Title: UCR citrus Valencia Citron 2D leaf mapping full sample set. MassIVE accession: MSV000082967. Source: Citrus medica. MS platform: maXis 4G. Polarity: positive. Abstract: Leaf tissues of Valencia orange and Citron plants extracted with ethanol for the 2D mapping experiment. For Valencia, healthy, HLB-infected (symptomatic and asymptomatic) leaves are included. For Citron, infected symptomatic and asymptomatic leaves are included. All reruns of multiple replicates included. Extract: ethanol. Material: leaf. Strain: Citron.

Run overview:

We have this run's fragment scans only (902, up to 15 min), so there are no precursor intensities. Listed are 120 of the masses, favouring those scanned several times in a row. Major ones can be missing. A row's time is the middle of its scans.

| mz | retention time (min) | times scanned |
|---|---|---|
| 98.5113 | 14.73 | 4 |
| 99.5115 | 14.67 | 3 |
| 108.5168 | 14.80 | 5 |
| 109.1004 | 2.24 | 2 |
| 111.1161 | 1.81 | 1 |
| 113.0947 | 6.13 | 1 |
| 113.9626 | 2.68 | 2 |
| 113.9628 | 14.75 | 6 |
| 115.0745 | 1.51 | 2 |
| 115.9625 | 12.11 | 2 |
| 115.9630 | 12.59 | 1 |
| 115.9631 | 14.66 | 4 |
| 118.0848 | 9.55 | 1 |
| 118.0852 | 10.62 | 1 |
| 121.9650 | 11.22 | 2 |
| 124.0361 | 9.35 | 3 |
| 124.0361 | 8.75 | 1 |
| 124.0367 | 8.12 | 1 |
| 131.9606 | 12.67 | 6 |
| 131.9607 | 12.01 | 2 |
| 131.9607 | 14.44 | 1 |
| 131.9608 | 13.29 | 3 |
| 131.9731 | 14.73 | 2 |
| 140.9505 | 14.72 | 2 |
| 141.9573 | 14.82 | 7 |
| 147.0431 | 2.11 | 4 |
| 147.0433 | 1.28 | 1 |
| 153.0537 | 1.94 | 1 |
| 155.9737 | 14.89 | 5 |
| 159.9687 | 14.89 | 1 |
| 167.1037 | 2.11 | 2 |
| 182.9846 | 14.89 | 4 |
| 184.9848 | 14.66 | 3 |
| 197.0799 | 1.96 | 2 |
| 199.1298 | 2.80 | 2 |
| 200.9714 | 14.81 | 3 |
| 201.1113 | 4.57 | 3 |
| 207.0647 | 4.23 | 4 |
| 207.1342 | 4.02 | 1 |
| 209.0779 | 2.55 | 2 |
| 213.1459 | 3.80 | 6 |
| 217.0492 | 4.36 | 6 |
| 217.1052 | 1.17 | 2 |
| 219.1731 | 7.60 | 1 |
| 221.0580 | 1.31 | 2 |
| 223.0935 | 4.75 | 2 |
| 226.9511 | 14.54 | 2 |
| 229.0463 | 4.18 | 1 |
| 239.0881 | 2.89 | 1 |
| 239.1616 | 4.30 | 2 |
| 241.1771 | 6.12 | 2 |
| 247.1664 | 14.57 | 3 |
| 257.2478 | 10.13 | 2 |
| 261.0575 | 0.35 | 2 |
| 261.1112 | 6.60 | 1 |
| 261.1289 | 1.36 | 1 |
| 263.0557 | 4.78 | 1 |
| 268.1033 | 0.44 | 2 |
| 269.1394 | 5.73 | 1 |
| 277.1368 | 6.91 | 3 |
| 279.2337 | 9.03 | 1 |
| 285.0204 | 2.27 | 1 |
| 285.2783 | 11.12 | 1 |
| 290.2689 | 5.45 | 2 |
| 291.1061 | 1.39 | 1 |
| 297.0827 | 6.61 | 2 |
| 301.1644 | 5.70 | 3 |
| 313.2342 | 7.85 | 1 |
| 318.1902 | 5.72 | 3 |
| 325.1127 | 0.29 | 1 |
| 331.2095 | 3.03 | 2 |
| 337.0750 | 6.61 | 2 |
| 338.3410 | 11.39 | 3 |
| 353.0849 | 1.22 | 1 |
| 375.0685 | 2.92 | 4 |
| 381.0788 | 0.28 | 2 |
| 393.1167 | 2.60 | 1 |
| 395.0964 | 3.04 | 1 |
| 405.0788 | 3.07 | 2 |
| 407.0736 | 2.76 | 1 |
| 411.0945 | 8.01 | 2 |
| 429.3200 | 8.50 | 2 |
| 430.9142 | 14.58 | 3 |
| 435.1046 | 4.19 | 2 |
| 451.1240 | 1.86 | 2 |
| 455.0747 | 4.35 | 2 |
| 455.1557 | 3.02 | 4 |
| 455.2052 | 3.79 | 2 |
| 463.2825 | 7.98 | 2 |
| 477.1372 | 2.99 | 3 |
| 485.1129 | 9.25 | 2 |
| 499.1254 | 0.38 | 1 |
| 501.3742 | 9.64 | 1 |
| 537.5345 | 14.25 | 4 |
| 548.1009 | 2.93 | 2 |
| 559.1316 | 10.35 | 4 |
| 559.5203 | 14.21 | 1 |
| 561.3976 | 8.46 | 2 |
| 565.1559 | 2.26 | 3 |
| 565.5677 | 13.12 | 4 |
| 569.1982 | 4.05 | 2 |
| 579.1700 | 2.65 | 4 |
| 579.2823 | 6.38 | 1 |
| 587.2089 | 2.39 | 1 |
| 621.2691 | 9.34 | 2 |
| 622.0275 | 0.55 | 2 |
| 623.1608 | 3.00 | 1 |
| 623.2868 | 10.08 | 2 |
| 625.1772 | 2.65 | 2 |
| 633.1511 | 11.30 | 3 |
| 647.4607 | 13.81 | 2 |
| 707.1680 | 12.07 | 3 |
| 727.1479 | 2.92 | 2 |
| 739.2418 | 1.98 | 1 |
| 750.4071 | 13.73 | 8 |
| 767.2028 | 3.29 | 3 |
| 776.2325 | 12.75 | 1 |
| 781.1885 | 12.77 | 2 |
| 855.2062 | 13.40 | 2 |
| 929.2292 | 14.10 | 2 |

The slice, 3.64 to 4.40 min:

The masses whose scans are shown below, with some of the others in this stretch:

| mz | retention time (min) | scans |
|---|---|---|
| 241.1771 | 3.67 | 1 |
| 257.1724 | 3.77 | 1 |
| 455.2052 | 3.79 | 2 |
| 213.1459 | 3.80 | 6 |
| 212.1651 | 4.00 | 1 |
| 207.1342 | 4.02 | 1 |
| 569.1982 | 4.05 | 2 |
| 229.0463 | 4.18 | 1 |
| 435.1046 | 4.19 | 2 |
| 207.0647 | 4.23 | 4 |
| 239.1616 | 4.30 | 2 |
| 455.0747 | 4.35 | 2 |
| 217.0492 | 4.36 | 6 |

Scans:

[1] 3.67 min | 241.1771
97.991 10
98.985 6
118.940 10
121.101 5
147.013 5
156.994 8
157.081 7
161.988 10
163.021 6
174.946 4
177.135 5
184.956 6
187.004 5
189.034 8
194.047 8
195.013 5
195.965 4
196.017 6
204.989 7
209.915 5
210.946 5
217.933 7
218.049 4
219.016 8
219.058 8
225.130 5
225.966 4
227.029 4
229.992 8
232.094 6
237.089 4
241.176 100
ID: Ion formula C12H26NaO3+; adduct and structure open. This ion alone may not settle the call.

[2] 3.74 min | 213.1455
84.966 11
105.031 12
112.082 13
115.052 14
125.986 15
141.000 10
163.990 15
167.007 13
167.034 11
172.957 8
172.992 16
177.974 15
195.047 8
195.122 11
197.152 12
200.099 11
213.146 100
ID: Best ion formula, uncertain: C10H22NaO3+. This ion alone may not settle the call.

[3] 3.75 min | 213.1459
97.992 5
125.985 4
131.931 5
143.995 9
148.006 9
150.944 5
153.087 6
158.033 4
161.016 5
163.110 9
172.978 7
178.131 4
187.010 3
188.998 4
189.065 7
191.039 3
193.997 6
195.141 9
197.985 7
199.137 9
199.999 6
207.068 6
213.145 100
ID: Ion formula C10H22NaO3+; adduct and structure open. This ion alone may not settle the call.

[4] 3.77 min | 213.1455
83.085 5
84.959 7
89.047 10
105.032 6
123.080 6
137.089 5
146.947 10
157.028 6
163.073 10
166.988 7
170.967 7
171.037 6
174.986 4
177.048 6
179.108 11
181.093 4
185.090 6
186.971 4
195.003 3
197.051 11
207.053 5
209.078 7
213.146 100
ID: Best ion formula, uncertain: C10H22NaO3+. This ion alone may not settle the call.

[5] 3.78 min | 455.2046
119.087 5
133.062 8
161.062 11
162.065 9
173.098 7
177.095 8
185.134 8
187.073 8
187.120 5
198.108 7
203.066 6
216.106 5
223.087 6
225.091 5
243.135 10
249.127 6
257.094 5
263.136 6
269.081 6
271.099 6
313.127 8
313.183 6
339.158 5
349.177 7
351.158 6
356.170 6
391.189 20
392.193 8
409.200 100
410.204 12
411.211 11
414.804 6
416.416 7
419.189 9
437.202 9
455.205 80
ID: Best ion formula, uncertain: C26H31O7+. A better scan would help confirm this. Confidence 0.85.
Peak formulas, by exact mass:
225.091: C15H13O2+
243.135: C16H19O2+
249.127: C18H17O+
269.081: C16H13O4+
313.127: C15H21O7+
339.158: C21H23O4+
349.177: C23H25O3+
351.158: C22H23O4+
391.189: C25H27O4+ loss of CH2O2 + H2O
409.200: C25H29O5+ loss of CH2O2
455.205: precursor

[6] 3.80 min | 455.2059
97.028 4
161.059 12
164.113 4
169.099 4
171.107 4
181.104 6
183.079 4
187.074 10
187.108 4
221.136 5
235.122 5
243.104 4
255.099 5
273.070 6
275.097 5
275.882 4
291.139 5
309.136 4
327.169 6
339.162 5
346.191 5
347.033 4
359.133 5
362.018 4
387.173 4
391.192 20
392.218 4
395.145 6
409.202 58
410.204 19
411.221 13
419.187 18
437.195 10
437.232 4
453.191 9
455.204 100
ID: Best ion formula, uncertain: C26H31O7+. Confidence 0.85.
Peak formulas, by exact mass:
97.028: C5H5O2+
161.059: C10H9O2+
183.079: C13H11O+
187.074: C12H11O2+
291.139: C20H19O2+
391.192: C25H27O4+ loss of CH2O2 + H2O
395.145: C23H23O6+ loss of C3H8O
409.202: C25H29O5+ loss of CH2O2
419.187: C26H27O5+ loss of 2 H2O
437.195: C26H29O6+ loss of H2O
455.204: precursor

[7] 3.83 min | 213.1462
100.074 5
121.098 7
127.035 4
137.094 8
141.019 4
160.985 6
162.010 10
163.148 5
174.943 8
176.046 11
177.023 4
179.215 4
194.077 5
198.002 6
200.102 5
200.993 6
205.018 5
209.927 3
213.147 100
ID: Ion formula C10H22NaO3+; adduct and structure open. This ion alone may not settle the call.

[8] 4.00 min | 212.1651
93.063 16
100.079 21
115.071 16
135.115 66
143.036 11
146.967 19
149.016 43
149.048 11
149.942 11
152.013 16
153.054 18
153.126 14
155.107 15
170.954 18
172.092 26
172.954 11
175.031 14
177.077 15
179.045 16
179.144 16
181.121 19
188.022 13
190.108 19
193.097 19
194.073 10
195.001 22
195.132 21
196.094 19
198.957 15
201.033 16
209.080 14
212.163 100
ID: Best ion formula, uncertain: C12H22NO2+. Much of the strong signal is not assigned to this ion.

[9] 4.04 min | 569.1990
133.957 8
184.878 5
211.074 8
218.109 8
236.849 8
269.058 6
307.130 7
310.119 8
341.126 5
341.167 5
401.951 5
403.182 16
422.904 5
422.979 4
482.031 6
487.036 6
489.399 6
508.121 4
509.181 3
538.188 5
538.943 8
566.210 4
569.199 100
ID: Best ion formula, uncertain: C28H34NaO11+. This ion alone may not settle the call.

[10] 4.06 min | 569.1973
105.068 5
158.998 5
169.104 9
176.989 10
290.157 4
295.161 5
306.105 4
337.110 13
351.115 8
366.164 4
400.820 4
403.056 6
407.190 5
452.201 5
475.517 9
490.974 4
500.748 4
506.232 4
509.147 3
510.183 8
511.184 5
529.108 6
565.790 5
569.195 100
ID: Best ion formula, uncertain: C28H34NaO11+. This ion alone may not settle the call.

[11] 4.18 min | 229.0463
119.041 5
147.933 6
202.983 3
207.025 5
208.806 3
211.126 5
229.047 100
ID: Ion formula C11H10NaO4+; adduct and structure open. This ion alone may not settle the call.

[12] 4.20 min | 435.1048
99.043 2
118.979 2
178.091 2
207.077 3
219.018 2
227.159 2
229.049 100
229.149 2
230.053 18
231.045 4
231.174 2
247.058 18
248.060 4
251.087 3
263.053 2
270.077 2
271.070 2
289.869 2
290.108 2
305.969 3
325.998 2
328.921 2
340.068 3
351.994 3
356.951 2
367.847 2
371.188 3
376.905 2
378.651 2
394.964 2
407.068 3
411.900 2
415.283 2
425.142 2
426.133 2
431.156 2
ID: Best ion formula, uncertain: C22H20NaO8+. Confidence 0.69.
Peak formulas, by exact mass:
229.049: C13H9O4+

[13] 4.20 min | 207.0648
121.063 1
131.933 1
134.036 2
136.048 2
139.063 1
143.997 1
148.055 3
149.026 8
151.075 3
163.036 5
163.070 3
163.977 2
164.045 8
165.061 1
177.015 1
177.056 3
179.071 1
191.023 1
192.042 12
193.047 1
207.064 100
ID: Ion formula C11H11O4+; adduct and structure open. A better scan would help confirm this.

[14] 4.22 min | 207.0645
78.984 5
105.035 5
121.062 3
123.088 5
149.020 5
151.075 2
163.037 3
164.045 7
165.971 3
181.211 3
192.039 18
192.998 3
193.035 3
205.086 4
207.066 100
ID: C11H11O4+; most likely C11H10O4 as [M+H]+. No structure assigned.

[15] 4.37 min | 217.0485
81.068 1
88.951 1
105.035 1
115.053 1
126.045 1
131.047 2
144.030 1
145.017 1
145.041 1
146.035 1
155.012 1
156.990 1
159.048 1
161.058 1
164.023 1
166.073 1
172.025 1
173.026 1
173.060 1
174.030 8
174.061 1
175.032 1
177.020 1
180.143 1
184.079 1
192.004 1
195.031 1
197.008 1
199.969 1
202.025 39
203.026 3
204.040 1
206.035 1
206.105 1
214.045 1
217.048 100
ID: Tentatively Isobergaptene, COc1cc2occc2c2oc(=O)ccc12 or a related isomer (C12H8O4, [M+H]+). Confidence 0.62. Likely class: Coumarins and derivatives. A better scan would help confirm this.

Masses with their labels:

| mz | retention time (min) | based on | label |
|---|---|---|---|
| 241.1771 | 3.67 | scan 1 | probably C12H26NaO3+ |
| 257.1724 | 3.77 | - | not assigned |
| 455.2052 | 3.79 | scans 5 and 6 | tentatively C26H31O7+ |
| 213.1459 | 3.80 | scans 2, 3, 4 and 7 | tentatively C10H22NaO3+ |
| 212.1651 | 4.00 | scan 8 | tentatively C12H22NO2+ (the spectrum may be mixed) |
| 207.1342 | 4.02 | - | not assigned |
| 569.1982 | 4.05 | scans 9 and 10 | tentatively C28H34NaO11+ |
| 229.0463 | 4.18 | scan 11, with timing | probably [M+Na]+ of the molecule that gives 207.0647 (C11H10O4) |
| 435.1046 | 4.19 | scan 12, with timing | probably [2M+Na]+ of the molecule that gives 207.0647 (C11H10O4) |
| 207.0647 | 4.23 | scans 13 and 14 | probably C11H10O4 [M+H]+ |
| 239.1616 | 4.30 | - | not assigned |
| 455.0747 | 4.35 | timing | probably [2M+Na]+ of the molecule that gives 217.0492 (tentatively Isobergaptene or an isomer) |
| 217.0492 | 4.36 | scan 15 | tentatively Isobergaptene or an isomer, C12H8O4 [M+H]+ |

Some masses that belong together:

- At 4.23 min, 3 masses probably come from one molecule, C11H10O4: 207.0647 [M+H]+, 229.0463 [M+Na]+ and 435.1046 [2M+Na]+.
- At 4.36 min, 2 masses probably come from one molecule, tentatively Isobergaptene or an isomer (C12H8O4): 217.0492 [M+H]+ and 455.0747 [2M+Na]+.